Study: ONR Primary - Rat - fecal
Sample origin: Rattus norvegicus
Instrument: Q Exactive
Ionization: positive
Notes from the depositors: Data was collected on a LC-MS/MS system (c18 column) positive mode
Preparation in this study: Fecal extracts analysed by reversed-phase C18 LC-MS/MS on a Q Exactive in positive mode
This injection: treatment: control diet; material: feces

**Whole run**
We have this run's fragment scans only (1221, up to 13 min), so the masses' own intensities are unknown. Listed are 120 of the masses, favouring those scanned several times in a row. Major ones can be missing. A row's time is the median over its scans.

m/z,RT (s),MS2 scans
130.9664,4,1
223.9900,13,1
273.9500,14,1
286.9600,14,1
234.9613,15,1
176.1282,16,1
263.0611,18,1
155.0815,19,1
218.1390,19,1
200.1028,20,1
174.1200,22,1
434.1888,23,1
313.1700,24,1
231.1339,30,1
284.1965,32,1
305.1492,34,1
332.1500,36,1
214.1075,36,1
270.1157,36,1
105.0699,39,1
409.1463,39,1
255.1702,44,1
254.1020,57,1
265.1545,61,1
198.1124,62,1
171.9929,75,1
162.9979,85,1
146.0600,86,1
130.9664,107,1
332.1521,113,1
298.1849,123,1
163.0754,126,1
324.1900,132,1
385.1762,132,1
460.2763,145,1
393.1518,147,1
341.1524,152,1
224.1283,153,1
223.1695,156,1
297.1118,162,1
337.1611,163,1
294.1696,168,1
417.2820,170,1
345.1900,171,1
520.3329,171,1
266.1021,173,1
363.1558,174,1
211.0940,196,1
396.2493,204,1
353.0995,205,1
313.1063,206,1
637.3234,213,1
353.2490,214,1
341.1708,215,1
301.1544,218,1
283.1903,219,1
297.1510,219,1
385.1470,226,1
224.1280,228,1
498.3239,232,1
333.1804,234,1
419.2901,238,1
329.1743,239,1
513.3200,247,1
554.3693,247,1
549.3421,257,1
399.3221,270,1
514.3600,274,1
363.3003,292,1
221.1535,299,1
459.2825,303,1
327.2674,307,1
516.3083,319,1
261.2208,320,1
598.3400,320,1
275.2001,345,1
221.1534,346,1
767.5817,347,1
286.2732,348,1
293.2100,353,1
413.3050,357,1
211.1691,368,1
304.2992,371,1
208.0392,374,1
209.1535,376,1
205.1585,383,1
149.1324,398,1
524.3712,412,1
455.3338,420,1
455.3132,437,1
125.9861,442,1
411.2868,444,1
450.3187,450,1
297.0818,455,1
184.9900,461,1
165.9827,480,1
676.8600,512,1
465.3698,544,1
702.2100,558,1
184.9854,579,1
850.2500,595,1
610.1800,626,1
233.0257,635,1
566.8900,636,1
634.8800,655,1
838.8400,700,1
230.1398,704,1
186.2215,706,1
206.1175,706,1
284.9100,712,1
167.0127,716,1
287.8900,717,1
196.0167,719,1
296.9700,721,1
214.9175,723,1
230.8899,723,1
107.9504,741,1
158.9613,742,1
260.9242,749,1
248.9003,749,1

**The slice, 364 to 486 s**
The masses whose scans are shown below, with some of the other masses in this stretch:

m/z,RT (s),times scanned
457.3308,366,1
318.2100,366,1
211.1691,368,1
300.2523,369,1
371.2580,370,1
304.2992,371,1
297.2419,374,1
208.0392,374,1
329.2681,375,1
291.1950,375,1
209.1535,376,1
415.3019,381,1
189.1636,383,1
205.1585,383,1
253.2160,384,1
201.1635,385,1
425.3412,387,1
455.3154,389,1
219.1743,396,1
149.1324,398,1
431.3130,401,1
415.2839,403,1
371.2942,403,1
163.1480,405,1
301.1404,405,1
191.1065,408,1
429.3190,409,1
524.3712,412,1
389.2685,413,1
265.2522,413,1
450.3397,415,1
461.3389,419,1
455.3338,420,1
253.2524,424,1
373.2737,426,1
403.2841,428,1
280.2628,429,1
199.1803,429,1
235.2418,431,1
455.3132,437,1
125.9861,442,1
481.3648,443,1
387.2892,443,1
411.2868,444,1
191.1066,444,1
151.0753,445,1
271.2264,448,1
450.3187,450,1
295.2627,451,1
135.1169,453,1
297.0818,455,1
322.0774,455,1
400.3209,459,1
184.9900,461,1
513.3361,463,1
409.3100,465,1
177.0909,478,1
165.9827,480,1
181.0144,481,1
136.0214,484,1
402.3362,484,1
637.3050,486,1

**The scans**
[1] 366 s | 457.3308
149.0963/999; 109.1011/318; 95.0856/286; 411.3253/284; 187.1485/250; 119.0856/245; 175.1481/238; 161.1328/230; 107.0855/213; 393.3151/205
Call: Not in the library, but it fragments like Betulonic acid (C=C(C)C1CCC2(C(=O)O)CCC3(C)C(CCC4C5(C)CCC(=O)C(C)(C)C5CCC43C)C12) offset by +1.9793 = +O -CH2. Formula C29H44O4, [M+H]+. The formula is firmer than the structure.

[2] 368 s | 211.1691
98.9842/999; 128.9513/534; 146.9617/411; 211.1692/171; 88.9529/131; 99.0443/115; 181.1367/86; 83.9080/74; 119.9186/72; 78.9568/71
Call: Best ion formula, uncertain: C13H23O2+. Some main peaks are unassigned, so the spectrum may be mixed.

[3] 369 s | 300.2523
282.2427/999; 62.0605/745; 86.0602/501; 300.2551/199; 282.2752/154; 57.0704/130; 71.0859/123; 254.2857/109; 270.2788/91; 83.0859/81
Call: C17H34NO3+; most likely C17H33NO3 as [M+H]+. No structure assigned. Estimated probability 0.84.
Chance of each structure for C17H33NO3 [M+H]+:
  CCCCCCCCCCCCC(=O)CC(=O)NCCO (in silico), p=0.06
  2-[methyl(tetradecanoyl)amino]acetic acid, CCCCCCCCCCCCCC(=O)N(C)CC(=O)O, p=0.03
  CCCCC(=O)CCCCCCCCCC(=O)NCCO (in silico), p=0.03
  not listed, p=0.88

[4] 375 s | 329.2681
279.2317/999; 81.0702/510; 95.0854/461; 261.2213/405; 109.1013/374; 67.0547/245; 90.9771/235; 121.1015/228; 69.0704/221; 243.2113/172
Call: The ion is C19H37O4+. Estimated probability 1.00.

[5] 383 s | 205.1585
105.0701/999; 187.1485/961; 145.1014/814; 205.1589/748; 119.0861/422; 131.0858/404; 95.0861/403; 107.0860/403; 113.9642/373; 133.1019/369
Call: The ion is C14H21O+. Estimated probability 1.00.

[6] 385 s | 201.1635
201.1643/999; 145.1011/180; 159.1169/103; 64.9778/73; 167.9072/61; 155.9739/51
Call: The ion is C15H21+. Estimated probability 0.99.

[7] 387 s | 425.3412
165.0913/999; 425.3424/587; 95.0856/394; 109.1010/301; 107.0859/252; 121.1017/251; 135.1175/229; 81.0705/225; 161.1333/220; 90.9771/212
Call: C29H45O2+; most likely C29H44O2 as [M+H]+. No structure assigned. Estimated probability 0.84. Likely class: Prenol lipids.
Chance of each structure:
  alpha-Tocotrienol, CC(C)=CCCC(C)=CCCC(C)=CCCC1(C)CCc2c(C)c(O)c(C)c(C)c2O1 as [M+H]+, p=0.50
  C=C(CCC=C(C)CCC=C(C)CCC=C(C)C)CCc1c(C)c(O)c(C)c(C)c1O as [M+H]+, p=0.07
  CC(C)=CCCC(C)=CCCC(C)=CCCC(C)(O)CCc1c(C)c(O)c(C)c(C)c1O as [M+H-H2O]+, p=0.05
  C=CC(=C(C)CCC=C(C)CCCC(C)C)C1(C)CCc2c(C)c(O)c(C)c(C)c2O1 as [M+H]+, p=0.04
  CC(C)=CCCC(C)=CCCC(C)=CCCC(C)(O)CCc1c(C)c(C)c(O)c(O)c1C as [M+H-H2O]+, p=0.04
  not listed, p=0.30

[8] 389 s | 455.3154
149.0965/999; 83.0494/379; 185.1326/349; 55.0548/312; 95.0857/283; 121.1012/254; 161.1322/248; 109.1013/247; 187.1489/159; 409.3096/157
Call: The ion is C29H43O4+. Estimated probability 0.97.

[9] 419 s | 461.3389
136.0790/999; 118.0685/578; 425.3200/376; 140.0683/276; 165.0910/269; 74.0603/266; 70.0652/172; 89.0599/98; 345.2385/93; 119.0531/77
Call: Small ions: 89.0599 C4H9O2+, 74.0603 C3H8NO+, 70.0652 C4H8N+. Commonly read as 70.0652 (proline immonium), though other structures fit.

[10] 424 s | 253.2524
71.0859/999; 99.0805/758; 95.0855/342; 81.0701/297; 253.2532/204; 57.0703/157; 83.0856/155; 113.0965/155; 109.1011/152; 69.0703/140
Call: The ion is C17H33O+. Estimated probability 1.00.

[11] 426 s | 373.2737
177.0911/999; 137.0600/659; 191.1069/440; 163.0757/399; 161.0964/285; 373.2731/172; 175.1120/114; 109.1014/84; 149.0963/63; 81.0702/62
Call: The ion is C24H37O3+. Estimated probability 0.99.

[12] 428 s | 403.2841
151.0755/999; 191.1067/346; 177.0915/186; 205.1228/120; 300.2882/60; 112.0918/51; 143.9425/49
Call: The ion is C25H39O4+. Estimated probability 1.00.

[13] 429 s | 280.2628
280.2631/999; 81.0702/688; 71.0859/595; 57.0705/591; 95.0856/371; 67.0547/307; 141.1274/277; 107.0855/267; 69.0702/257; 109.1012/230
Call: The ion is C18H34NO+. Estimated probability 1.00. Likely class: Fatty Acyls.

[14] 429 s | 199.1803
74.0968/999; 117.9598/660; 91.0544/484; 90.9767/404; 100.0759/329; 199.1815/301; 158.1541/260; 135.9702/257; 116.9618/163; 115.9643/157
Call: C11H23N2O+; most likely C11H22N2O as [M+H]+. No structure assigned. Estimated probability 0.92. Likely class: Organic carbonic acids and derivatives.
Chance of each structure for C11H22N2O [M+H]+:
  3-cyclohexyl-1,1-diethylurea, CCN(CC)C(=O)NC1CCCCC1, p=0.38
  not listed, p=0.62

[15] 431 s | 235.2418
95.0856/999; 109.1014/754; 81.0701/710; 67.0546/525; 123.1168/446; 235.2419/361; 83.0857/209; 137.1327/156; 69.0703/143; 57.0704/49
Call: The ion is C17H31+. Estimated probability 1.00.
Chance of each structure:
  heptadeca-8,10-dien-7-ol, CCCCCCC=CC=CC(O)CCCCCC as [M+H-H2O]+, p=0.14
  heptadeca-9,11-dien-8-ol, CCCCCC=CC=CC(O)CCCCCCC as [M+H-H2O]+, p=0.14
  heptadeca-7,9-dien-6-ol, CCCCCCCC=CC=CC(O)CCCCC as [M+H-H2O]+, p=0.13
  3Z,6Z,9Z-Heptadecatriene, CCC=CCC=CCC=CCCCCCCC as [M+H]+, p=0.08
  not listed, p=0.51

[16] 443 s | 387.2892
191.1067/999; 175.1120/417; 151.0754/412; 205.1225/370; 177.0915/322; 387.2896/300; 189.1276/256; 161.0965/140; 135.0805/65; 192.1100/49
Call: Best ion formula, uncertain: C25H39O3+. Estimated probability 0.89.

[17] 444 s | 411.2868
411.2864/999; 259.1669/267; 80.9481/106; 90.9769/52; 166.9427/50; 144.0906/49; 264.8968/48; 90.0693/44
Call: C25H40NaO3+; most likely C25H40O3 as [M+Na]+. No structure assigned. Estimated probability 0.73. Likely class: Prenol lipids. This scan alone may not settle the call.
Chance of each structure for C25H40O3 [M+Na]+:
  CCC1CC(CC)C2C3CC(CC3C(=O)OCOCC3(C)CC4CCC3C4)C12, p=0.09
  CCC1CC(CC)C2C3CC(CC3C(=O)OCOC3(CC)CC4CCC3C4)C12, p=0.08
  not listed, p=0.83

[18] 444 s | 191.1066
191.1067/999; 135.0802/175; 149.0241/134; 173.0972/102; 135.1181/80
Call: C12H15O2+; most likely C12H14O2 as [M+H]+. No structure assigned. Estimated probability 0.73.
Chance of each structure for C12H14O2 [M+H]+:
  1-[4-(2-oxopropyl)phenyl]propan-1-one, CCC(=O)c1ccc(CC(C)=O)cc1, p=0.12
  6-methoxy-8-methyl-3,4-dihydro-2H-naphthalen-1-one, COc1cc(C)c2c(c1)CCCC2=O, p=0.06
  6-methoxy-4-methyl-1,2,3,4-tetrahydronaphthalen-1-one, COc1ccc2c(c1)C(C)CCC2=O, p=0.03
  not listed, p=0.79

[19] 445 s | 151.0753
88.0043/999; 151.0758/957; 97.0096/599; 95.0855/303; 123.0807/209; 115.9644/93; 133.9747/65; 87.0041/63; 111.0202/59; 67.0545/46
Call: The ion is C9H11O2+. This scan alone may not settle the call.

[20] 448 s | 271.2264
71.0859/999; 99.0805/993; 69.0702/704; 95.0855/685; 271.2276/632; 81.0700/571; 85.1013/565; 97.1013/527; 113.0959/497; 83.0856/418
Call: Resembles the [M+H-H2O]+ spectrum of FA 18:1;O2 (m/z 297.2424); the precursor differs by -C2H2. Ion formula C16H31O3+. The link is tentative.

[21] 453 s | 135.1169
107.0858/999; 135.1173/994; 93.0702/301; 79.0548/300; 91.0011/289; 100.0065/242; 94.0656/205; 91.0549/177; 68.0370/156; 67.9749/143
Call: The ion is C10H15+. Estimated probability 1.00.

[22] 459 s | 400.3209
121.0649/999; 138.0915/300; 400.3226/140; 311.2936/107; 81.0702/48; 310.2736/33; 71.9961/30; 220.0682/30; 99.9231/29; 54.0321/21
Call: C26H42NO2+; most likely C26H41NO2 as [M+H]+. No structure assigned. Estimated probability 0.78. Likely class: Phenols.

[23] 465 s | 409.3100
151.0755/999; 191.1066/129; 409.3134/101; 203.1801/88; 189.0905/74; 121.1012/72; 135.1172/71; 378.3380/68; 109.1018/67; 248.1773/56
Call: The ion is C28H41O2+. Estimated probability 0.97.

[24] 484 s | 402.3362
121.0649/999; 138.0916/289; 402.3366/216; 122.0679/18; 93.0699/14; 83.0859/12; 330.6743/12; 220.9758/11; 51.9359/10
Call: C26H44NO2+; most likely C26H43NO2 as [M+H]+. No structure assigned. Estimated probability 0.94. Likely class: Phenols.

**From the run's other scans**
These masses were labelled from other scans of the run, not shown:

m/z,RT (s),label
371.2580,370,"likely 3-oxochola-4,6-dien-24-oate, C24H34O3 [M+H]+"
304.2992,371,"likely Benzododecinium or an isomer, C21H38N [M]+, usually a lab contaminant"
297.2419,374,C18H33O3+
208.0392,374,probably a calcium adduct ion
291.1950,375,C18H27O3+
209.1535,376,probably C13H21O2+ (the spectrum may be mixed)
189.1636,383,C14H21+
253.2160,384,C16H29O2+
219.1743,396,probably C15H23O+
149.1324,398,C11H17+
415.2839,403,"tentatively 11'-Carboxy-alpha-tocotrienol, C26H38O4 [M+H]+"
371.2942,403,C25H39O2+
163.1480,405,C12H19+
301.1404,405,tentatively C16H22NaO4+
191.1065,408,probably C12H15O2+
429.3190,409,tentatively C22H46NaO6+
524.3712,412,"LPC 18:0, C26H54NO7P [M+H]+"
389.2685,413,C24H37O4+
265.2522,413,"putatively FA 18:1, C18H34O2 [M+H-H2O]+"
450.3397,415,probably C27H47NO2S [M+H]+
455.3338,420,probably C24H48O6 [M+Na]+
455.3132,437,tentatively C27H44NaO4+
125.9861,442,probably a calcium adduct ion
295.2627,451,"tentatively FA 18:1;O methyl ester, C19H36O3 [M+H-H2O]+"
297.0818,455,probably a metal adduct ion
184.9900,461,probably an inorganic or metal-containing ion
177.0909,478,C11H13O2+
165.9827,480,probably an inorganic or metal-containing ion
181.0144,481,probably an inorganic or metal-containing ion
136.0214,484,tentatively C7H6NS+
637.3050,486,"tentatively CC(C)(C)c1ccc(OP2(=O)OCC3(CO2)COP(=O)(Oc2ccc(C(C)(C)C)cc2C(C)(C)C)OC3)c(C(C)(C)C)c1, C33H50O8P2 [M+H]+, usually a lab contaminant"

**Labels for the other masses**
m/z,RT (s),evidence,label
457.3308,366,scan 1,probably C29H44O4 [M+H]+
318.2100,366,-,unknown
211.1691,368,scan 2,tentatively C13H23O2+ (the spectrum may be mixed)
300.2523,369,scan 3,probably C17H33NO3 [M+H]+
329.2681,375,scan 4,C19H37O4+
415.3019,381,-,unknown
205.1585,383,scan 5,C14H21O+
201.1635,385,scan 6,C15H21+
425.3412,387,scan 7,probably C29H44O2 [M+H]+
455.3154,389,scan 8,C29H43O4+
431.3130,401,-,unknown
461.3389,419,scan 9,unknown
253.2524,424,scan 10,C17H33O+
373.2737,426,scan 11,C24H37O3+
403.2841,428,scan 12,C25H39O4+
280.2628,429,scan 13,C18H34NO+
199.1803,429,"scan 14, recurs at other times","probably C11H22N2O [M+H]+ (perhaps background, or a peak's tail)"
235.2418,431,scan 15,C17H31+
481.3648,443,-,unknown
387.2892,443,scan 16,tentatively C25H39O3+
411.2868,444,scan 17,probably C25H40O3 [M+Na]+
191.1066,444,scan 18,probably C12H14O2 [M+H]+
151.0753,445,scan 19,probably C9H11O2+
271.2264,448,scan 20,C16H31O3+
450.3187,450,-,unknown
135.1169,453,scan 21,C10H15+
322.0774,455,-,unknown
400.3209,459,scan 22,probably C26H41NO2 [M+H]+
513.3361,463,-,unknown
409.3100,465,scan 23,C28H41O2+
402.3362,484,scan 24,probably C26H43NO2 [M+H]+